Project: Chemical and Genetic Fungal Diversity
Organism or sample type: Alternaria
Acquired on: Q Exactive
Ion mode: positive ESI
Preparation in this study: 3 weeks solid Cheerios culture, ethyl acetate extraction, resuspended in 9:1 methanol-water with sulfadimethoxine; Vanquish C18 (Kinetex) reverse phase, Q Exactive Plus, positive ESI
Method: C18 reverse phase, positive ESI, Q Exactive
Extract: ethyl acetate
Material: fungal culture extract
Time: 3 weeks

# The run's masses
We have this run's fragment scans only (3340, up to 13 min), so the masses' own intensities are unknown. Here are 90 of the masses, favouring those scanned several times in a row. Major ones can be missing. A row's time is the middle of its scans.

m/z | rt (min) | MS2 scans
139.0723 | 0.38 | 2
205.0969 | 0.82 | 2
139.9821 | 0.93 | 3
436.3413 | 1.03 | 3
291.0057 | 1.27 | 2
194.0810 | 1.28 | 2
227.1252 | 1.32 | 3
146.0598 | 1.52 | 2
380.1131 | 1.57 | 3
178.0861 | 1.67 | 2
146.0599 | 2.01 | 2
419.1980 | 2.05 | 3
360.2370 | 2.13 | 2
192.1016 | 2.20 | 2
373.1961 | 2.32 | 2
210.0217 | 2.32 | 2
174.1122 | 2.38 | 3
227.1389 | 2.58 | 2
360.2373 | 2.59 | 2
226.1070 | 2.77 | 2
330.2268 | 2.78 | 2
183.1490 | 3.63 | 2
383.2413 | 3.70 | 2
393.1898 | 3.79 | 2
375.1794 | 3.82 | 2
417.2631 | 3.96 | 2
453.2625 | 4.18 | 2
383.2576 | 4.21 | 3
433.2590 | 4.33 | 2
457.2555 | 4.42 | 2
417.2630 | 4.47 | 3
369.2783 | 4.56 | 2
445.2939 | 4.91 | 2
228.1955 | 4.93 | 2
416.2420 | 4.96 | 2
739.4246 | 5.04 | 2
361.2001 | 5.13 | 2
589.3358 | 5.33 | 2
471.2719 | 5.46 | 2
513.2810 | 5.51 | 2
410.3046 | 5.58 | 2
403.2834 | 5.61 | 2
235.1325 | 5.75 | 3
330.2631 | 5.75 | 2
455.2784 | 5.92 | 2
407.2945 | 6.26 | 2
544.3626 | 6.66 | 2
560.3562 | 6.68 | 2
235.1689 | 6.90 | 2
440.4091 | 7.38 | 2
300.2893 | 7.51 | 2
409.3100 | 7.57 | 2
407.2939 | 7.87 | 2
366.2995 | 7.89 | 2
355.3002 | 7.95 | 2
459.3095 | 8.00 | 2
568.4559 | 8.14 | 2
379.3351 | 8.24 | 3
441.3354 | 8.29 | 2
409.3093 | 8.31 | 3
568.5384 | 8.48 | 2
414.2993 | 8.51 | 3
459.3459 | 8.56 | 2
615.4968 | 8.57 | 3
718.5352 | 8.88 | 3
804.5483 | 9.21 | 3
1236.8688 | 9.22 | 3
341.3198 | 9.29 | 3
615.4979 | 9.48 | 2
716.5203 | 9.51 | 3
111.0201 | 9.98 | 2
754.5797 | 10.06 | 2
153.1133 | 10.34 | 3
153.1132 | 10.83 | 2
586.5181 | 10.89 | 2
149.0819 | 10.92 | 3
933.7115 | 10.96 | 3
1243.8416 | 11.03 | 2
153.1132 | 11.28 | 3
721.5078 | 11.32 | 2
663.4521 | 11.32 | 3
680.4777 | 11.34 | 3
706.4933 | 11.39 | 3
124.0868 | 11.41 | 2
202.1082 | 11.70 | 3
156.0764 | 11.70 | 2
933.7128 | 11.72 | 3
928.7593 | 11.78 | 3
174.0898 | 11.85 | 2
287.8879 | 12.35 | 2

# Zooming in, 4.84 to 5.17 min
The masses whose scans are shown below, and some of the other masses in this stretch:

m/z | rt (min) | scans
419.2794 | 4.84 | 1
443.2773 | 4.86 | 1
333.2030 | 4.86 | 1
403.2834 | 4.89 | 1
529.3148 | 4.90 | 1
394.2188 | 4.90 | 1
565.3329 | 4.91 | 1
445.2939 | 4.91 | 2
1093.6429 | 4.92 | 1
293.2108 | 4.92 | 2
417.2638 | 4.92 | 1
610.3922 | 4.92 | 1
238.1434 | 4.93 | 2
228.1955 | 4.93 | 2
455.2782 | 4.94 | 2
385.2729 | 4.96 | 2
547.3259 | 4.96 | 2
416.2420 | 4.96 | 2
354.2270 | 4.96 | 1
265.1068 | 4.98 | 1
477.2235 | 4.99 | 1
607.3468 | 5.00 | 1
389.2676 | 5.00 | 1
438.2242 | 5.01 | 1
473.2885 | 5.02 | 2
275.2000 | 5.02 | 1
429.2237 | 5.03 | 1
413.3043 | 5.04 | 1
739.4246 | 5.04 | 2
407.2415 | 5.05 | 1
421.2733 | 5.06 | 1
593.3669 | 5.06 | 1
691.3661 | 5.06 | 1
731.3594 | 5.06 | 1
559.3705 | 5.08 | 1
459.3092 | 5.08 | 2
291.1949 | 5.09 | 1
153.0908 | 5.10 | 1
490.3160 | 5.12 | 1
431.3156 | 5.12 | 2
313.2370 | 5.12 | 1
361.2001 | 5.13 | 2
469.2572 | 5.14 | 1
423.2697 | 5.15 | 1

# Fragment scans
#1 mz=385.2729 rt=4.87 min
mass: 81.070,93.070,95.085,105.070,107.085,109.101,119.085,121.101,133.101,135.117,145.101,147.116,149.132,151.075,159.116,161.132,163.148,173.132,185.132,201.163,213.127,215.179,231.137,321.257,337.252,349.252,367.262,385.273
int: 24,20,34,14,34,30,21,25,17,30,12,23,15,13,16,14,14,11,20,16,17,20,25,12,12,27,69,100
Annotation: The ion is C25H37O3+. Confidence 1.00.
Peak assignments: 81.070 C6H9+; 93.070 C7H9+; 95.085 C7H11+; 105.070 C8H9+; 107.085 C8H11+; 109.101 C8H13+; 119.085 C9H11+; 133.101 C10H13+; 135.117 C10H15+; 145.101 C11H13+; 147.116 C11H15+; 149.132 C11H17+; 151.075 C9H11O2+; 159.116 C12H15+; 161.132 C12H17+; 163.148 C12H19+; 173.132 C13H17+; 185.132 C14H17+; 201.163 C15H21+; 213.127 C15H17O+; 215.179 C16H23+; 231.137 C15H19O2+; 321.257 C24H33+ (loss of CH2O2 + H2O); 337.252 C24H33O+ (loss of CH4O2); 349.252 C25H33O+ (loss of 2 H2O); 367.262 C25H35O2+ (loss of H2O); 385.273 C25H37O3+ (precursor)

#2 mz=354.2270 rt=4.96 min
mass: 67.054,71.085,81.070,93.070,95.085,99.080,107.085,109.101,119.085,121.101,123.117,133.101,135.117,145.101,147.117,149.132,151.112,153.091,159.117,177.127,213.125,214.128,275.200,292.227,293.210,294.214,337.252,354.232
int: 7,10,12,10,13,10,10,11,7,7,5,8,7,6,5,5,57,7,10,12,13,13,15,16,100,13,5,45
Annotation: Best ion formula, uncertain: C19H32NO5+. Confidence 0.77.
Peak assignments: 67.054 C5H7+; 71.085 C5H11+; 81.070 C6H9+; 93.070 C7H9+; 95.085 C7H11+; 99.080 C6H11O+; 107.085 C8H11+; 109.101 C8H13+; 119.085 C9H11+; 123.117 C9H15+; 133.101 C10H13+; 135.117 C10H15+; 145.101 C11H13+; 147.117 C11H15+; 149.132 C11H17+; 151.112 C10H15O+; 153.091 C9H13O2+; 159.117 C12H15+; 177.127 C12H17O+; 275.200 C18H27O2+ (loss of CH5NO3); 292.227 C18H30NO2+ (loss of CH2O3); 293.210 C18H29O3+ (loss of CH3NO2)

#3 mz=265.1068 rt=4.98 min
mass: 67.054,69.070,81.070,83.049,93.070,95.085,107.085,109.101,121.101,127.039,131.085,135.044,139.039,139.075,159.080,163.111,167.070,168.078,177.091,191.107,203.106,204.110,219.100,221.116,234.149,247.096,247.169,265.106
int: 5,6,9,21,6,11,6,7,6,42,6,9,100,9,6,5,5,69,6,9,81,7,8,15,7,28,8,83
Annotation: The ion is C14H17O5+. Confidence 1.00.
Peak assignments: 67.054 C5H7+; 69.070 C5H9+; 81.070 C6H9+; 83.049 C5H7O+; 93.070 C7H9+; 95.085 C7H11+; 107.085 C8H11+; 109.101 C8H13+; 127.039 C6H7O3+; 131.085 C10H11+; 135.044 C8H7O2+; 139.039 C7H7O3+; 139.075 C8H11O2+; 159.080 C11H11O+; 163.111 C11H15O+; 167.070 C9H11O3+ (loss of C5H6O2); 168.078 C9H12O3+•; 177.091 C11H13O2+ (loss of C3H4O3); 191.107 C12H15O2+ (loss of C2H2O3); 203.106 C13H15O2+ (loss of CH2O3); 219.100 C13H15O3+ (loss of CH2O2); 247.096 C14H15O4+ (loss of H2O); 265.106 C14H17O5+ (precursor)

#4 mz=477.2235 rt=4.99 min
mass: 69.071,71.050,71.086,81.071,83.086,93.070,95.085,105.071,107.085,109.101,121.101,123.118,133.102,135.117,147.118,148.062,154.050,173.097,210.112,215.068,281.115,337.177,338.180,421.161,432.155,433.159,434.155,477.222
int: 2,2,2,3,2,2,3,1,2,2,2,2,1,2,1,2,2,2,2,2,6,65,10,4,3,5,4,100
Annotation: Best ion formula, uncertain: C27H34NaO6+. This ion alone may not settle the call. Confidence 0.83.
Peak assignments: 81.071 C6H9+; 95.085 C7H11+; 281.115 C16H18NaO3+; 337.177 C20H26NaO3+; 421.161 C23H26NaO6+ (loss of C4H8); 477.222 C27H34NaO6+ (precursor)

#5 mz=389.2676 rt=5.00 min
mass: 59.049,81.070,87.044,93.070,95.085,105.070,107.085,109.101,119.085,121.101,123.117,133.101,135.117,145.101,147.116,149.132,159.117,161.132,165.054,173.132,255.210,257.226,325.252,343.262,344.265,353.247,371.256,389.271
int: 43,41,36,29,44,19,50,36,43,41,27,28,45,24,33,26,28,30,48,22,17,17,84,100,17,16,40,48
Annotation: The ion is C24H37O4+. Confidence 0.99.
Peak assignments: 59.049 C3H7O+; 81.070 C6H9+; 87.044 C4H7O2+; 93.070 C7H9+; 95.085 C7H11+; 105.070 C8H9+; 107.085 C8H11+; 109.101 C8H13+; 119.085 C9H11+; 123.117 C9H15+; 133.101 C10H13+; 135.117 C10H15+; 145.101 C11H13+; 147.116 C11H15+; 149.132 C11H17+; 159.117 C12H15+; 161.132 C12H17+; 165.054 C9H9O3+; 173.132 C13H17+; 255.210 C19H27+; 257.226 C19H29+; 325.252 C23H33O+ (loss of CH2O2 + H2O); 343.262 C23H35O2+ (loss of CH2O2); 353.247 C24H33O2+ (loss of 2 H2O); 371.256 C24H35O3+ (loss of H2O); 389.271 C24H37O4+ (precursor)

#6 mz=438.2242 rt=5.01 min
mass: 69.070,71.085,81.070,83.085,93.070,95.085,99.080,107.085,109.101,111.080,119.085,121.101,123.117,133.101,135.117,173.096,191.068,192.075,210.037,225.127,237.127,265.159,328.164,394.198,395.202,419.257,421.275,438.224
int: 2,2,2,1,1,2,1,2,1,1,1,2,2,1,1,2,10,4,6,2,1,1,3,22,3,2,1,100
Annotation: Likely formula C24H33NO5 ([M+Na]+, ion C24H33NNaO5+). A better scan would help confirm this. Confidence 0.87.
Peak assignments: 69.070 C5H9+; 71.085 C5H11+; 81.070 C6H9+; 83.085 C6H11+; 93.070 C7H9+; 95.085 C7H11+; 99.080 C6H11O+; 107.085 C8H11+; 109.101 C8H13+; 111.080 C7H11O+; 119.085 C9H11+; 123.117 C9H15+; 133.101 C10H13+; 135.117 C10H15+; 173.096 C12H13O+; 191.068 C9H12NaO3+; 210.037 C7H9NNaO5+; 225.127 C16H17O+; 237.127 C17H17O+; 265.159 C19H21O+; 328.164 C18H25NaO4+•; 394.198 C22H29NNaO4+ (loss of C2H4O); 438.224 C24H33NNaO5+ (precursor)

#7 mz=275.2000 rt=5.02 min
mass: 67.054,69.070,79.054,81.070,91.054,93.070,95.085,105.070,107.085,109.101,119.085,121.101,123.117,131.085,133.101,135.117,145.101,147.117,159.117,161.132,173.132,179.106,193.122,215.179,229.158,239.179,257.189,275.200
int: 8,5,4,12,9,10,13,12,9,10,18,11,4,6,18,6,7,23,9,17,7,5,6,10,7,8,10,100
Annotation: The ion is C18H27O2+. Confidence 1.00.
Peak assignments: 67.054 C5H7+; 69.070 C5H9+; 79.054 C6H7+; 81.070 C6H9+; 91.054 C7H7+; 93.070 C7H9+; 95.085 C7H11+; 105.070 C8H9+; 107.085 C8H11+; 109.101 C8H13+; 119.085 C9H11+; 123.117 C9H15+; 131.085 C10H11+; 133.101 C10H13+; 135.117 C10H15+; 145.101 C11H13+; 147.117 C11H15+; 159.117 C12H15+; 161.132 C12H17+; 173.132 C13H17+; 179.106 C11H15O2+ (loss of C7H12); 193.122 C12H17O2+ (loss of C6H10); 215.179 C16H23+ (loss of C2H4O2); 229.158 C16H21O+ (loss of C2H6O); 239.179 C18H23+ (loss of 2 H2O); 257.189 C18H25O+ (loss of H2O); 275.200 C18H27O2+ (precursor)

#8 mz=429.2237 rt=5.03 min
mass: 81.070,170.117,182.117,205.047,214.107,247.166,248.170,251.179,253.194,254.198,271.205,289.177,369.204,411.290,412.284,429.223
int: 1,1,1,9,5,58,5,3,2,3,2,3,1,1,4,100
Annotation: Best ion formula, uncertain: C23H34NaO6+. Confidence 0.71.
Peak assignments: 205.047 C9H10NaO4+; 247.166 C14H24NaO2+; 251.179 C19H23+; 289.177 C16H26NaO3+; 429.223 C23H34NaO6+ (precursor)

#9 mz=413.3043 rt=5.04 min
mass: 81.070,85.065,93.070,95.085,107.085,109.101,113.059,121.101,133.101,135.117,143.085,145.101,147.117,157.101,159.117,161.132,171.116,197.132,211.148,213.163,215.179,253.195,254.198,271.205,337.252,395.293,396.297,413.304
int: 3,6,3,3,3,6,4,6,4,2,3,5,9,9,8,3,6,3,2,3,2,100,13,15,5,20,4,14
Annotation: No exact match. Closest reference: diosgenin, CC1CCC2(OC1)OC1CC3C4CC=C5CC(O)CCC5(C)C4CCC3(C)C1C2C ([M+H-H2O]+ 397.3101), shifted by +15.9949 (+O). That gives C27H41O3+. Treat the relationship as a lead only.
Peak assignments: 81.070 C6H9+; 93.070 C7H9+; 95.085 C7H11+; 107.085 C8H11+; 109.101 C8H13+; 133.101 C10H13+; 135.117 C10H15+; 143.085 C11H11+; 145.101 C11H13+; 147.117 C11H15+; 157.101 C12H13+; 159.117 C12H15+; 161.132 C12H17+; 171.116 C13H15+; 211.148 C16H19+; 213.163 C16H21+; 215.179 C16H23+; 253.195 C19H25+; 271.205 C19H27O+; 395.293 C27H39O2+ (loss of H2O); 413.304 C27H41O3+ (precursor)

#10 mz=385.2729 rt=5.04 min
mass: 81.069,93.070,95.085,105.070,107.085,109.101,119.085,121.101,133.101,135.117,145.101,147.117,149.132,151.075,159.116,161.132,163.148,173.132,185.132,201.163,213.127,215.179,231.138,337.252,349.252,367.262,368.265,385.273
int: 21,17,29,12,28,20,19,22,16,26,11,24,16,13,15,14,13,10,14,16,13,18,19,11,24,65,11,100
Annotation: The ion is C25H37O3+. Confidence 1.00.
Peak assignments: 81.069 C6H9+; 93.070 C7H9+; 95.085 C7H11+; 105.070 C8H9+; 107.085 C8H11+; 109.101 C8H13+; 119.085 C9H11+; 133.101 C10H13+; 135.117 C10H15+; 145.101 C11H13+; 147.117 C11H15+; 149.132 C11H17+; 151.075 C9H11O2+; 159.116 C12H15+; 161.132 C12H17+; 163.148 C12H19+; 173.132 C13H17+; 185.132 C14H17+; 201.163 C15H21+; 213.127 C15H17O+; 215.179 C16H23+; 231.138 C15H19O2+; 337.252 C24H33O+ (loss of CH4O2); 349.252 C25H33O+ (loss of 2 H2O); 367.262 C25H35O2+ (loss of H2O); 385.273 C25H37O3+ (precursor)

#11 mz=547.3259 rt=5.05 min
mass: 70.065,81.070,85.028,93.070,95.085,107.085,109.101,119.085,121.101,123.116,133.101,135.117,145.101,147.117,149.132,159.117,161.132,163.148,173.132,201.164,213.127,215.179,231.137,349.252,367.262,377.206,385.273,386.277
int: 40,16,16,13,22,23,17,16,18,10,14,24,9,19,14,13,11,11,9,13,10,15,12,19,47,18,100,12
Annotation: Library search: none. No confident formula. Mass differences fit C6H10O5 to 385.273, C6H12O6 to 367.262. Low-mass fragments fit 173.132 C13H17+, 163.148 C12H19+, 161.132 C12H17+, 159.117 C12H15+, 149.132 C11H17+, 147.117 C11H15+, 145.101 C11H13+, 135.117 C10H15+, 133.101 C10H13+, 123.116 C9H15+, 119.085 C9H11+, 109.101 C8H13+, 107.085 C8H11+, 95.085 C7H11+, 93.070 C7H9+, 85.028 C4H5O2+, 81.070 C6H9+, 70.065 C4H8N+.

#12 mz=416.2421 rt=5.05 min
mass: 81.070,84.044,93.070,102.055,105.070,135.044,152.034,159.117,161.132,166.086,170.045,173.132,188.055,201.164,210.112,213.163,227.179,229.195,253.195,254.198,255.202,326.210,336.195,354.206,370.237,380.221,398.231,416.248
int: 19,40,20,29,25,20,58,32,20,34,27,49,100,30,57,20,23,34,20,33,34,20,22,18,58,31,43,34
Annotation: Comes out with scan 6, and the two masses fit one molecule, C24H33NO5, as [M+Na]+ there and [M+H]+ here. The ion is then C24H34NO5+.
Peak assignments: 81.070 C6H9+; 84.044 C4H6NO+; 93.070 C7H9+; 102.055 C4H8NO2+; 105.070 C8H9+; 135.044 C8H7O2+; 152.034 C7H6NO3+; 159.117 C12H15+; 161.132 C12H17+; 166.086 C9H12NO2+; 170.045 C7H8NO4+; 173.132 C13H17+; 188.055 C7H10NO5+; 201.164 C15H21+; 210.112 C11H16NO3+; 213.163 C16H21+; 227.179 C17H23+; 229.195 C17H25+; 253.195 C19H25+; 326.210 C21H28NO2+ (loss of C3H6O3); 336.195 C22H26NO2+; 354.206 C22H28NO3+ (loss of C2H6O2); 370.237 C23H32NO3+ (loss of CH2O2); 380.221 C24H30NO3+ (loss of 2 H2O); 398.231 C24H32NO4+ (loss of H2O)

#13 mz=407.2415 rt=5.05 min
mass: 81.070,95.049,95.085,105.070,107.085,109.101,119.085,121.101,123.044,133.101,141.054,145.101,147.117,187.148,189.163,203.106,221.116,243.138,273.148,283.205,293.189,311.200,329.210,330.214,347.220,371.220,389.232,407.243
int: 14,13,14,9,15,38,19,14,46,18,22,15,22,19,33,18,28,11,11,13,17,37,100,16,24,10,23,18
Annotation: Likely formula C23H34O6 ([M+H]+, ion C23H35O6+). Confidence 0.94. Likely class: Prenol lipids.
Peak assignments: 81.070 C6H9+; 95.049 C6H7O+; 95.085 C7H11+; 105.070 C8H9+; 107.085 C8H11+; 109.101 C8H13+; 119.085 C9H11+; 123.044 C7H7O2+; 133.101 C10H13+; 141.054 C7H9O3+; 145.101 C11H13+; 147.117 C11H15+; 187.148 C14H19+; 189.163 C14H21+; 203.106 C13H15O2+; 221.116 C13H17O3+; 243.138 C16H19O2+; 273.148 C17H21O3+; 283.205 C20H27O+; 293.189 C21H25O+; 311.200 C21H27O2+; 329.210 C21H29O3+ (loss of C2H6O3); 347.220 C21H31O4+ (loss of C2H4O2); 371.220 C23H31O4+ (loss of 2 H2O); 389.232 C23H33O5+ (loss of H2O); 407.243 C23H35O6+ (precursor)

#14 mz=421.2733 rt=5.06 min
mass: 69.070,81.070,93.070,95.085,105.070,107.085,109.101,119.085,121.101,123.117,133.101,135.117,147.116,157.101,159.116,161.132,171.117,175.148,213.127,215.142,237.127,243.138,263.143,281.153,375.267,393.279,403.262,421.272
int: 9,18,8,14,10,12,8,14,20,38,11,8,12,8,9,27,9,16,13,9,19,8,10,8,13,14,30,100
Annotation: The ion is C28H37O3+. Confidence 1.00.
Peak assignments: 69.070 C5H9+; 81.070 C6H9+; 93.070 C7H9+; 95.085 C7H11+; 105.070 C8H9+; 107.085 C8H11+; 109.101 C8H13+; 119.085 C9H11+; 123.117 C9H15+; 133.101 C10H13+; 135.117 C10H15+; 147.116 C11H15+; 157.101 C12H13+; 159.116 C12H15+; 161.132 C12H17+; 171.117 C13H15+; 175.148 C13H19+; 213.127 C15H17O+; 215.142 C15H19O+; 237.127 C17H17O+; 243.138 C16H19O2+; 263.143 C19H19O+; 281.153 C19H21O2+; 375.267 C27H35O+ (loss of CH2O2); 393.279 C27H37O2+ (loss of CO); 403.262 C28H35O2+ (loss of H2O); 421.272 C28H37O3+ (precursor)

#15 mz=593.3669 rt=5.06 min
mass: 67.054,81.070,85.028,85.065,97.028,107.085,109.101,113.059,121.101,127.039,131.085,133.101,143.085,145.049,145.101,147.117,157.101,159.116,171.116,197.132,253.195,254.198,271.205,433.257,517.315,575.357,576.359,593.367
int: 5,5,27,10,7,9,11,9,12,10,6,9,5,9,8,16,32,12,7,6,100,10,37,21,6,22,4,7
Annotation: The ion is C33H53O9+. Confidence 1.00.
Peak assignments: 67.054 C5H7+; 81.070 C6H9+; 85.028 C4H5O2+; 85.065 C5H9O+; 97.028 C5H5O2+; 107.085 C8H11+; 109.101 C8H13+; 113.059 C6H9O2+; 127.039 C6H7O3+; 131.085 C10H11+; 133.101 C10H13+; 143.085 C11H11+; 145.049 C6H9O4+; 145.101 C11H13+; 147.117 C11H15+; 157.101 C12H13+; 159.116 C12H15+; 171.116 C13H15+; 197.132 C15H17+; 253.195 C19H25+; 271.205 C19H27O+; 433.257 C25H37O6+; 517.315 C30H45O7+ (loss of C3H8O2); 575.357 C33H51O8+ (loss of H2O); 593.367 C33H53O9+ (precursor)

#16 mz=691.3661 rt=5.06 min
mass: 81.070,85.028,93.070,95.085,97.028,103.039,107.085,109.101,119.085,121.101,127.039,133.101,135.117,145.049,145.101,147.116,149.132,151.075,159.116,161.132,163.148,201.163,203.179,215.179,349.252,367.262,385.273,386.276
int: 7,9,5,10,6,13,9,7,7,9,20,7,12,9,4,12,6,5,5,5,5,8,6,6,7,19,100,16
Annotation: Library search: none. Ranked ion formulas (unconfirmed): C37H55O12+, score 0.31. Mass differences fit C12H20O10 to 367.262. Low-mass fragments fit 161.132 C12H17+, 159.116 C12H15+, 149.132 C11H17+, 147.116 C11H15+, 145.049 C6H9O4+, 135.117 C10H15+, 133.101 C10H13+, 127.039 C6H7O3+, 119.085 C9H11+, 109.101 C8H13+, 107.085 C8H11+, 103.039 C4H7O3+, 97.028 C5H5O2+, 95.085 C7H11+, 85.028 C4H5O2+, 81.070 C6H9+.

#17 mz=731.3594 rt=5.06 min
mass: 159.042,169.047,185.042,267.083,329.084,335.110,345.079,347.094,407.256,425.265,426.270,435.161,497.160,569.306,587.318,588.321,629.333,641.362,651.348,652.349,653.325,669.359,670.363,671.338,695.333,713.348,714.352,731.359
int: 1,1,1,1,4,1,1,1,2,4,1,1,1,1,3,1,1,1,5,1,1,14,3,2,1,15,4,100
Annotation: Likely formula C37H56O13 ([M+Na]+, ion C37H56NaO13+). Confidence 0.99.
Peak assignments: 159.042 C8H8NaO2+; 169.047 C6H10NaO4+; 185.042 C6H10NaO5+; 329.084 C12H18NaO9+; 335.110 C15H20NaO7+; 345.079 C12H18NaO10+; 347.094 C12H20NaO10+; 407.256 C25H36NaO3+; 425.265 C25H38NaO4+; 435.161 C20H28NaO9+; 569.306 C31H46NaO8+; 587.318 C31H48NaO9+; 629.333 C35H49O10+; 651.348 C36H52NaO9+ (loss of CH4O4); 669.359 C36H54NaO10+ (loss of CH2O3); 671.338 C35H52NaO11+ (loss of C2H4O2); 713.348 C37H54NaO12+ (loss of H2O); 731.359 C37H56NaO13+ (precursor)

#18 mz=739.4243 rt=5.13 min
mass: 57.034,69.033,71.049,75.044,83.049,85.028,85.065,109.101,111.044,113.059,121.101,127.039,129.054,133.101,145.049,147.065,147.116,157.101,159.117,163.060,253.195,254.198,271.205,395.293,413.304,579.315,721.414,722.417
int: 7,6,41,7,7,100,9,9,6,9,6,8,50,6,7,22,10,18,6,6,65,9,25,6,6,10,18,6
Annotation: Tentatively CC1OC(OC2C(OC3CCC4(C)C(=CCC5C4CCC4(C)C5CC5OC6(CCC(CO)CO6)C(C)C54)C3)OC(CO)C(O)C2O)C(O)C(O)C1O or a related isomer (C39H62O13, [M+H]+). Confidence 0.52. Likely class: Steroids and steroid derivatives.
Peak assignments: 57.034 C3H5O+; 69.033 C4H5O+; 71.049 C4H7O+; 75.044 C3H7O2+; 83.049 C5H7O+; 85.028 C4H5O2+; 85.065 C5H9O+; 109.101 C8H13+; 111.044 C6H7O2+; 113.059 C6H9O2+; 127.039 C6H7O3+; 129.054 C6H9O3+; 133.101 C10H13+; 145.049 C6H9O4+; 147.065 C6H11O4+; 147.116 C11H15+; 157.101 C12H13+; 159.117 C12H15+; 163.060 C6H11O5+; 253.195 C19H25+; 271.205 C19H27O+; 395.293 C27H39O2+; 413.304 C27H41O3+; 579.315 C31H47O10+; 721.414 C39H61O12+ (loss of H2O)

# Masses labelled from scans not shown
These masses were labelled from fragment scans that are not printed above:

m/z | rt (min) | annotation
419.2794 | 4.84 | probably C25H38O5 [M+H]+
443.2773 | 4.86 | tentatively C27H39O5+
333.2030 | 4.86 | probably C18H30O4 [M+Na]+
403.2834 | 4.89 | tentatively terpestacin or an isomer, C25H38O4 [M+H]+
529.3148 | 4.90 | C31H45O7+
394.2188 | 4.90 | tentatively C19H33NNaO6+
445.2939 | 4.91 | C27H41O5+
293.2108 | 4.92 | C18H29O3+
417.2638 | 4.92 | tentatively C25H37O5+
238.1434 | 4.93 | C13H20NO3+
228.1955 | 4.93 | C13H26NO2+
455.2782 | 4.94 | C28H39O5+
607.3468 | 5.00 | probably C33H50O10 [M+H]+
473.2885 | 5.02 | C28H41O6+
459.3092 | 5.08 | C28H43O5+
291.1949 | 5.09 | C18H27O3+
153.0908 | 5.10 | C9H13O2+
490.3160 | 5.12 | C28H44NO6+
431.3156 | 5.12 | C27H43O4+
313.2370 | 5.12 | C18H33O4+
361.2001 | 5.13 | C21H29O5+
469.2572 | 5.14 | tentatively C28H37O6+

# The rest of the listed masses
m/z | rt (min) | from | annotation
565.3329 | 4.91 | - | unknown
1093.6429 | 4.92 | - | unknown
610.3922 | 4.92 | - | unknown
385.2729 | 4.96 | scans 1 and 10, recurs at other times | C25H37O3+ (perhaps background, or a peak's tail)
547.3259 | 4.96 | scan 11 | unknown
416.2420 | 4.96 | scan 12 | probably C24H33NO5 [M+H]+
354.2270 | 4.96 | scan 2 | tentatively C19H32NO5+
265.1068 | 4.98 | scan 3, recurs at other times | C14H17O5+ (perhaps background, or a peak's tail)
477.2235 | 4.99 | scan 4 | tentatively C27H34NaO6+
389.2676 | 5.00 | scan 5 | C24H37O4+
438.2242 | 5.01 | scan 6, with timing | probably [M+Na]+ of the molecule that gives 416.2420 (C24H33NO5)
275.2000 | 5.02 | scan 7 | C18H27O2+
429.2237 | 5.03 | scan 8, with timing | probably [M+Na]+ of the molecule that gives 407.2415 (C23H34O6)
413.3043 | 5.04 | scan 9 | C27H41O3+
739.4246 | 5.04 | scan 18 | tentatively CC1OC(OC2C(OC3CCC4(C)C(=CCC5C4CCC4(C)C5CC5OC6(CCC(CO)CO6)C(C)C54)C3)OC(CO)C(O)C2O)C(O)C(O)C1O or an isomer, C39H62O13 [M+H]+
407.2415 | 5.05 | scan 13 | probably C23H34O6 [M+H]+
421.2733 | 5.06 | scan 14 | C28H37O3+
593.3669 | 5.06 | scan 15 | C33H53O9+
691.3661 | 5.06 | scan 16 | unknown
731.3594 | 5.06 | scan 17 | probably C37H56O13 [M+Na]+
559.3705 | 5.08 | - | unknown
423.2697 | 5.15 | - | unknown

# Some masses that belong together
- At 4.96 min, 2 masses probably come from one molecule, C24H33NO5: 416.2420 [M+H]+ and 438.2242 [M+Na]+.
- At 5.05 min, 2 masses probably come from one molecule, C23H34O6: 407.2415 [M+H]+ and 429.2237 [M+Na]+.